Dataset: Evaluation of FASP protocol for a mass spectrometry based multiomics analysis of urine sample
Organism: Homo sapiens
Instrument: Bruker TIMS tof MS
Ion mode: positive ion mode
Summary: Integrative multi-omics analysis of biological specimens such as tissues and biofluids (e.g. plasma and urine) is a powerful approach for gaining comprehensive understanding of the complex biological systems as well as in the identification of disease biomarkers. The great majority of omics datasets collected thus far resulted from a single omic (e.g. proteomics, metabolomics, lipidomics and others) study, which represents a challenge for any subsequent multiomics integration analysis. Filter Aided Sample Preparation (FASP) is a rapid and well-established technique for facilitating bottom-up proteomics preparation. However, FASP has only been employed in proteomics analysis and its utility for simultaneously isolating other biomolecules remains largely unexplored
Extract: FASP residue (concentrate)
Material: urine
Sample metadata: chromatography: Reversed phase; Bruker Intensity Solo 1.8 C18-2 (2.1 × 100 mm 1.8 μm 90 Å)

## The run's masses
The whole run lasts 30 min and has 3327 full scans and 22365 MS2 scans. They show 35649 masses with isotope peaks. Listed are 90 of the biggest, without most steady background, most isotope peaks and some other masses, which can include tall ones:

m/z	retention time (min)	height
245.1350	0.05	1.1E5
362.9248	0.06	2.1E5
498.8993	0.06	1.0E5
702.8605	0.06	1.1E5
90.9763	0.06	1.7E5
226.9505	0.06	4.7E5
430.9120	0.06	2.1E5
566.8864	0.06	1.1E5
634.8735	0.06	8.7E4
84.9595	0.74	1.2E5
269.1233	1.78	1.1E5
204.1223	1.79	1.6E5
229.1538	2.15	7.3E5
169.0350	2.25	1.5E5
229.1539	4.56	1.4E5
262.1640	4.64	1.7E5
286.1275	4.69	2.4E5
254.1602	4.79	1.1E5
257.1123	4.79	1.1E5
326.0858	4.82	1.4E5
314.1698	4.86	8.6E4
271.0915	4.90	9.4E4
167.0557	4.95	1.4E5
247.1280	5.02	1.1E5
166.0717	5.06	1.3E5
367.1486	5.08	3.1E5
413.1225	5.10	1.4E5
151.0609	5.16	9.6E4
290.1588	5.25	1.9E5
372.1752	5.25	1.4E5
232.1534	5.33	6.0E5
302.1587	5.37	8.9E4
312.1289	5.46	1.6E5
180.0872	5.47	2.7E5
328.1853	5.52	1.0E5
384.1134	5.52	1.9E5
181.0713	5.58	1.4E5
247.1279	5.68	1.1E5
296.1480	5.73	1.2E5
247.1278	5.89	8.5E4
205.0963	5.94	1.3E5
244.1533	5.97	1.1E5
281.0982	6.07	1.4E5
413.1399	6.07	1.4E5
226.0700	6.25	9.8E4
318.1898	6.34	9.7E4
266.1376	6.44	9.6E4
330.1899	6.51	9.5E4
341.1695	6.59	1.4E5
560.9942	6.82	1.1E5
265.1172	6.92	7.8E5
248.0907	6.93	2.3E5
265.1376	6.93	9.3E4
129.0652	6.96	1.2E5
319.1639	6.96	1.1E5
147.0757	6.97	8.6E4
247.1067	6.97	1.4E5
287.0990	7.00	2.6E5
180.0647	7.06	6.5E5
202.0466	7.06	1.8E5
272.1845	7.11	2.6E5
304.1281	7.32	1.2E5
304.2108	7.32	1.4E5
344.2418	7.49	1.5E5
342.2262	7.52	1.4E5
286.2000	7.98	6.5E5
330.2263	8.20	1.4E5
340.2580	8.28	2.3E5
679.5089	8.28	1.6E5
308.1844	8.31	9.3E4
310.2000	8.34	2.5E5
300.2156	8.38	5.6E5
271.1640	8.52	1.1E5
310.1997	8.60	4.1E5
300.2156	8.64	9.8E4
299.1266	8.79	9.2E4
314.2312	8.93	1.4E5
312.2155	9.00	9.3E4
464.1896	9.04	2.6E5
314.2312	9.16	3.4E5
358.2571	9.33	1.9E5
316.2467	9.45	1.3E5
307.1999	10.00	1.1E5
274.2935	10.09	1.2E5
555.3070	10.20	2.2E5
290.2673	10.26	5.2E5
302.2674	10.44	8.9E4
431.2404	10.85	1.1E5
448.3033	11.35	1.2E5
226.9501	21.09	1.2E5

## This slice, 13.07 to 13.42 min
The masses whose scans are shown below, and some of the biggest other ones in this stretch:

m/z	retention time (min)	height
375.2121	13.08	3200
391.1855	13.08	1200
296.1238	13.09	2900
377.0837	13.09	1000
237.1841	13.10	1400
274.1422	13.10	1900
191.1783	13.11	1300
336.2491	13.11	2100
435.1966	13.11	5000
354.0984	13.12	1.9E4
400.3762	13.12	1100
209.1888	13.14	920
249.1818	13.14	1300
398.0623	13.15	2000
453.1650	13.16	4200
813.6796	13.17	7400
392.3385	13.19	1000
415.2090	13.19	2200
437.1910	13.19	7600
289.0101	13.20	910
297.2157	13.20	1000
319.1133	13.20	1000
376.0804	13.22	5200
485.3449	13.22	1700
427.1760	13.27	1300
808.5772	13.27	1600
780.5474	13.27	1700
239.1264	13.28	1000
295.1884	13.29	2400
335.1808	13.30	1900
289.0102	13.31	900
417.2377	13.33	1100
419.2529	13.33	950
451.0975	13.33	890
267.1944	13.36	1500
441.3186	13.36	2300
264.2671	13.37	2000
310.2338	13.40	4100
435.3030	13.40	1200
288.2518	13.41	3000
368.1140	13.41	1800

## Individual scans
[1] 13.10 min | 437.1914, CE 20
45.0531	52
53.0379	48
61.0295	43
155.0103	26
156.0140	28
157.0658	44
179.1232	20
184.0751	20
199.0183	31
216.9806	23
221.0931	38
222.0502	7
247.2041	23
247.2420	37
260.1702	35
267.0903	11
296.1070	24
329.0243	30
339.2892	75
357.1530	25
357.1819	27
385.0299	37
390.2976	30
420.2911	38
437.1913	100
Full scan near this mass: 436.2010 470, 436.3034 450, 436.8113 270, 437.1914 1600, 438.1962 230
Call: Tentative composition C24H30NaO6+. This ion alone may not settle the call.

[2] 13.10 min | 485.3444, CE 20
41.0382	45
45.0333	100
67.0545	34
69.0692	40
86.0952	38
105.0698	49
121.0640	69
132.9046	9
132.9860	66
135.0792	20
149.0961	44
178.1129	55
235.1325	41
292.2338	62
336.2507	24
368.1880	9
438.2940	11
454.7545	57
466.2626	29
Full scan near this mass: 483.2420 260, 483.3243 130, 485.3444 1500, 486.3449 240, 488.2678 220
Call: Low-mass fragments fit 149.0961 C10H13O+, 121.0640 C8H9O+, 105.0698 C8H9+, 69.0692 C5H9+, 67.0545 C5H7+, 45.0333 C2H5O+, 41.0382 C3H5+. No formula scored well. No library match.

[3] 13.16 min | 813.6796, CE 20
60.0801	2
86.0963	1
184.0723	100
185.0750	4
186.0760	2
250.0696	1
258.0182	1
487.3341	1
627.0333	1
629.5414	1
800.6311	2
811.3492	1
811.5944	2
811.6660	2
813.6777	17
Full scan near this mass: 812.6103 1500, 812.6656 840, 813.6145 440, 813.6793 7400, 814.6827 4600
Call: sphingomyelin; SM 42:2;O2; C47H93N2O6P; [M+H]+.
Assigned peaks: 813.6777 = precursor; 184.0723 = C5H15NO4P+

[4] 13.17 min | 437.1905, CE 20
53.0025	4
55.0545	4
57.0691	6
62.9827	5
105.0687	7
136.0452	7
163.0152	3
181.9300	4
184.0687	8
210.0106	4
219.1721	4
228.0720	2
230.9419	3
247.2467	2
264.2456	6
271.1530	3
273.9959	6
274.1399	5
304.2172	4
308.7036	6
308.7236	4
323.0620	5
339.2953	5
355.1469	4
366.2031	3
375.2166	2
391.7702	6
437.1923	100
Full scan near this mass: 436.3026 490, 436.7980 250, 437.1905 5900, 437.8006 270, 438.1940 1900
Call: Tentative composition C24H30NaO6+. This ion alone may not settle the call.

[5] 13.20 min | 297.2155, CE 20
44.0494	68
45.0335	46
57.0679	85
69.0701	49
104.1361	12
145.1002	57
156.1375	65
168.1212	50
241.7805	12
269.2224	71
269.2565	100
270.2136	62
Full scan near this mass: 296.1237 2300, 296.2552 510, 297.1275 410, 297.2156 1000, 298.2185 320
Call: Low-mass fragments fit 156.1375 C9H18NO+, 69.0701 C5H9+, 45.0335 C2H5O+, 44.0494 C2H6N+. No formula scored well. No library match. The spectrum may be mixed.

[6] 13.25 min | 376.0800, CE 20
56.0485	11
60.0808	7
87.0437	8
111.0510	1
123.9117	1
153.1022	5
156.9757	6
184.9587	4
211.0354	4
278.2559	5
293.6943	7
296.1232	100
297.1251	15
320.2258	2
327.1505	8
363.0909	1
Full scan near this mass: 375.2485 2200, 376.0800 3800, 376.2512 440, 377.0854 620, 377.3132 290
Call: The ion is C16H19NNaO6S+. This ion alone may not settle the call.

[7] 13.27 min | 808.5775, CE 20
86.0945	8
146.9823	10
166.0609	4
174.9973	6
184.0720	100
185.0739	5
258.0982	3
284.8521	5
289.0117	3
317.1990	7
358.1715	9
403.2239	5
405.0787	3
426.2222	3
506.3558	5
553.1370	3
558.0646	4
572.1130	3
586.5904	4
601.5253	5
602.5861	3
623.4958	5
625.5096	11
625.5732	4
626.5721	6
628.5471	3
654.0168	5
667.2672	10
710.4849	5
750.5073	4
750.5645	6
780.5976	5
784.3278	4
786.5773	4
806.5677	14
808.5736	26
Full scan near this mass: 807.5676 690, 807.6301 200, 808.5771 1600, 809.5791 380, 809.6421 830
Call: The ion is C44H84NNaO8P+. Likely class: Glycerophospholipids. This ion alone may not settle the call.
Assigned peaks: 808.5736 = precursor; 625.5732 = C39H77O5+ loss of C5H7NNaO3P; 506.3558 = C24H54NNaO6P+

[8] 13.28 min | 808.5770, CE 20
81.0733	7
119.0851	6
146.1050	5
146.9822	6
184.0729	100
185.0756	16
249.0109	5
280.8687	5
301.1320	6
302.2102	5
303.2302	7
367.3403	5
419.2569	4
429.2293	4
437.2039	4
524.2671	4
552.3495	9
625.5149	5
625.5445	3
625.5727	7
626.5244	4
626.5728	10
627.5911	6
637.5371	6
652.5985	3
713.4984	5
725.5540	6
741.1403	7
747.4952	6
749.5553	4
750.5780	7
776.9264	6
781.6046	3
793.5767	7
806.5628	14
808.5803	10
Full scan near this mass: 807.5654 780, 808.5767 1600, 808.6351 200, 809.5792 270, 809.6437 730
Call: The ion is C44H84NNaO8P+. Likely class: Glycerophospholipids. This ion alone may not settle the call.
Assigned peaks: 808.5803 = precursor; 750.5780 = C44H81NO6P+; 627.5911 = C39H79O5+ loss of C5H5NNaO3P; 625.5727 = C39H77O5+ loss of C5H7NNaO3P; 303.2302 = C20H31O2+; 302.2102 = C19H28NO2+; 119.0851 = C9H11+

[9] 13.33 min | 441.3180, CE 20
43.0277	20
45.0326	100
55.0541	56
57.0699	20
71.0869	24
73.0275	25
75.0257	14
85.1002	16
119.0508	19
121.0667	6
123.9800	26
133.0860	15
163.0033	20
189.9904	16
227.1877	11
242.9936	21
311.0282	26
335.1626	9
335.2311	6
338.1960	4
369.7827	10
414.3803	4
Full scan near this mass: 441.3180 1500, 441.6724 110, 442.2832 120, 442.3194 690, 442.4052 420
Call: Low-mass fragments fit 133.0860 C6H13O3+, 73.0275 C3H5O2+, 57.0699 C4H9+, 55.0541 C4H7+. No formula scored well. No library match.

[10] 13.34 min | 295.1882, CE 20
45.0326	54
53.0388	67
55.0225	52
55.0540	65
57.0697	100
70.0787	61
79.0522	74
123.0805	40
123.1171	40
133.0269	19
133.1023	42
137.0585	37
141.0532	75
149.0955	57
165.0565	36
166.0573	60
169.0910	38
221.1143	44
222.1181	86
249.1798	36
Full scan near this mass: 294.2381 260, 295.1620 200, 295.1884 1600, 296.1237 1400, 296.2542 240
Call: Low-mass fragments fit 149.0955 C10H13O+, 57.0697 C4H9+, 55.0540 C4H7+, 53.0388 C4H5+. No formula scored well. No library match.

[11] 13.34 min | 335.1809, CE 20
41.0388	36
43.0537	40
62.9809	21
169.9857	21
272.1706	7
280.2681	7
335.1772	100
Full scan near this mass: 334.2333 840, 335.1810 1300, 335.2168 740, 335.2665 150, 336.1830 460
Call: Low-mass fragments fit 43.0537 C3H7+, 41.0388 C3H5+. No formula scored well. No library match. The spectrum may be mixed.

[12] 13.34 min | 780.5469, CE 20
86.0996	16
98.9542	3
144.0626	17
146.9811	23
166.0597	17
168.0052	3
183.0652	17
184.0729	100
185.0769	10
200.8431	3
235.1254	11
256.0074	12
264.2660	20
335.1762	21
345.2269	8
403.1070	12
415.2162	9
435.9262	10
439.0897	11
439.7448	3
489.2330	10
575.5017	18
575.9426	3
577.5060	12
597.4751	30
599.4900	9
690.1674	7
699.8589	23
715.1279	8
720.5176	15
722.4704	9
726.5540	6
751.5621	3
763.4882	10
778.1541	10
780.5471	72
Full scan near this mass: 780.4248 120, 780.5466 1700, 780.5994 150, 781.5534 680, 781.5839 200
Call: Tentative composition C42H80NNaO8P+.
Assigned peaks: 780.5471 = precursor; 722.4704 = C38H70NNaO8P+ loss of C4H10; 575.5017 = C37H67O4+; 264.2660 = C16H35NNa+; 183.0652 = C9H11O4+; 146.9811 = C2H5NaO4P+; 144.0626 = C4H11NNaO3+

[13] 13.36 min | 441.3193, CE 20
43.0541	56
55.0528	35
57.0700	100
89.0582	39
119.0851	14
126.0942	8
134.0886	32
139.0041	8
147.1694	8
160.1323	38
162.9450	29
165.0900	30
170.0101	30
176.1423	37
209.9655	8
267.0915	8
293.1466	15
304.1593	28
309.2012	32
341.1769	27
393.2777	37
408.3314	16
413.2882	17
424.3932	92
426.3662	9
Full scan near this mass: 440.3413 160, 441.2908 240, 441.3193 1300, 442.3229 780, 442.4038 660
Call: Mass differences fit C2H4 to 413.2882. Low-mass fragments fit 160.1323 C8H18NO2+, 119.0851 C9H11+, 57.0700 C4H9+, 43.0541 C3H7+. No formula scored well. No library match.

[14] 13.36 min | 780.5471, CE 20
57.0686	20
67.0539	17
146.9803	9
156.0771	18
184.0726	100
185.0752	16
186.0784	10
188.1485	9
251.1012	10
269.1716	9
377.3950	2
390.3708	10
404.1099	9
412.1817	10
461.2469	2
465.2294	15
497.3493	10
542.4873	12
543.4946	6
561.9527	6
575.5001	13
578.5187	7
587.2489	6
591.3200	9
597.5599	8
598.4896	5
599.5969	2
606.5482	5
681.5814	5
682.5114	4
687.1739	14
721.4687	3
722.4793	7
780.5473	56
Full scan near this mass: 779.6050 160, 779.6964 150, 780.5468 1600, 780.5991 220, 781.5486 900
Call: Tentative composition C44H79NO8P+. A better scan would help confirm this.
Assigned peaks: 780.5473 = precursor; 597.5599 = C41H73O2+ loss of C3H6NO6P; 575.5001 = C37H67O4+; 543.4946 = C33H67O5+; 390.3708 = C26H48NO+; 184.0726 = C5H15NO4P+; 156.0771 = C4H15NO3P+; 67.0539 = C5H7+

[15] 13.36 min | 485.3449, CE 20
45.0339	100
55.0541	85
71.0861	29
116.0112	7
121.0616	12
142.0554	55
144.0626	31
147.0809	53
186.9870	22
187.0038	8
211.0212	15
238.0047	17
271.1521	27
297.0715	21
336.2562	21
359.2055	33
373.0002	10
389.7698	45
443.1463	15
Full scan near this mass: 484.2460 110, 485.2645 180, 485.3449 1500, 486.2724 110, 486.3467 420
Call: Tentative composition C27H49O7+. A better scan would help confirm this.

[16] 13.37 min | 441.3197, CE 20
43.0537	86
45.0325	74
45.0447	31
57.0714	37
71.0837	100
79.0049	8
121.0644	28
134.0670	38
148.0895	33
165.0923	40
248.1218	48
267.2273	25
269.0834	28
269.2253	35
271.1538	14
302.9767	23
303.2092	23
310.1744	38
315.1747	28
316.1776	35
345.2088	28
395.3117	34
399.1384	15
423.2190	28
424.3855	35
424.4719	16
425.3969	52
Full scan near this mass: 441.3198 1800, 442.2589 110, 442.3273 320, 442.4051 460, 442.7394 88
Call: Low-mass fragments fit 121.0644 C8H9O+, 43.0537 C3H7+. No formula scored well. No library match.

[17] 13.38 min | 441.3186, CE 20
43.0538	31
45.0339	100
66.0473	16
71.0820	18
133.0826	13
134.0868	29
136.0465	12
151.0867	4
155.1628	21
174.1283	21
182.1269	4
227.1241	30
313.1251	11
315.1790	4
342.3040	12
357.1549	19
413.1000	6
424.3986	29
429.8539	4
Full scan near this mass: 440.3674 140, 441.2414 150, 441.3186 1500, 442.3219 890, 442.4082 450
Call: Low-mass fragments fit 45.0339 C2H5O+, 43.0538 C3H7+. No formula scored well. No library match.

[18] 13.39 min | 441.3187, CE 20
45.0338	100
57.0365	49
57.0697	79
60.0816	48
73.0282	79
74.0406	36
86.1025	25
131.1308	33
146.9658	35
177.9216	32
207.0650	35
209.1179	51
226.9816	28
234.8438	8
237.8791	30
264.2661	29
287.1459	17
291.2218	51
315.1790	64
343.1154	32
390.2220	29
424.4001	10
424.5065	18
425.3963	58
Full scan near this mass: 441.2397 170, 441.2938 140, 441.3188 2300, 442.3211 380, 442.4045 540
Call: Low-mass fragments fit 73.0282 C3H5O2+, 57.0697 C4H9+, 45.0338 C2H5O+. No formula scored well. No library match.

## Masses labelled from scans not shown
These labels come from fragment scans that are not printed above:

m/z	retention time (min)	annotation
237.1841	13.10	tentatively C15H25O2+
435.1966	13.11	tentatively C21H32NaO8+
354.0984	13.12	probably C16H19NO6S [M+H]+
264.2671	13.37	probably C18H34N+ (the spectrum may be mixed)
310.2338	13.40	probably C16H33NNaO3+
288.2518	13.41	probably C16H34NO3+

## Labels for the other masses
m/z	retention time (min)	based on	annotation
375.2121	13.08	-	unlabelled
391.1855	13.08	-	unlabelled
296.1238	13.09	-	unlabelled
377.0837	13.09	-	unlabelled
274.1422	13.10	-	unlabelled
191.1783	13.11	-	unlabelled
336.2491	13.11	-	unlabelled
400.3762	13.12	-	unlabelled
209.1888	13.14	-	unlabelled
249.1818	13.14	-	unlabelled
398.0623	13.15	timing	probably [M+2Na-H]+ of the molecule that gives 354.0984 (C16H19NO6S)
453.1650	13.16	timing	probably [M+K]+ of the molecule that gives 437.1910 (tentatively C24H30O6)
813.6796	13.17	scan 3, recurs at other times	SM 42:2;O2, C47H93N2O6P [M+H]+ (perhaps background, or a peak's tail)
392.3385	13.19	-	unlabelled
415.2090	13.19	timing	probably [M+H]+ of the molecule that gives 437.1910 (tentatively C24H30O6)
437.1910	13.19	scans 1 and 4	tentatively C24H30NaO6+, which with 415.2090 and 453.1650 fits [M+Na]+ of C24H30O6
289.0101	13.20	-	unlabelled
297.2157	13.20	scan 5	unlabelled
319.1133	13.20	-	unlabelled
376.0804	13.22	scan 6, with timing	probably [M+Na]+ of the molecule that gives 354.0984 (C16H19NO6S)
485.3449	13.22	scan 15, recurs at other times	tentatively C27H49O7+ (perhaps background, or a peak's tail)
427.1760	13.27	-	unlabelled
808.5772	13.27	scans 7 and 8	probably C44H84NNaO8P+
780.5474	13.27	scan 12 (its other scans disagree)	tentatively C42H80NNaO8P+
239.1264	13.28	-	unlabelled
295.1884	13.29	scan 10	unlabelled
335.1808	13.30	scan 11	unlabelled
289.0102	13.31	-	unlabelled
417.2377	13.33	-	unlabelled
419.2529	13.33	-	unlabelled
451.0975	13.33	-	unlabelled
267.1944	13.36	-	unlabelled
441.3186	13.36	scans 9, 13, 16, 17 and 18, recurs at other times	unlabelled (perhaps background, or a peak's tail)
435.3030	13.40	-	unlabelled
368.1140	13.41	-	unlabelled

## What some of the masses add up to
- At 13.12 min, 3 masses probably come from one molecule, C16H19NO6S: 354.0984 [M+H]+, 376.0804 [M+Na]+ and 398.0623 [M+2Na-H]+.
- At 13.19 min, 3 masses probably come from one molecule, C24H30O6: 437.1910 [M+Na]+, 415.2090 [M+H]+ and 453.1650 [M+K]+.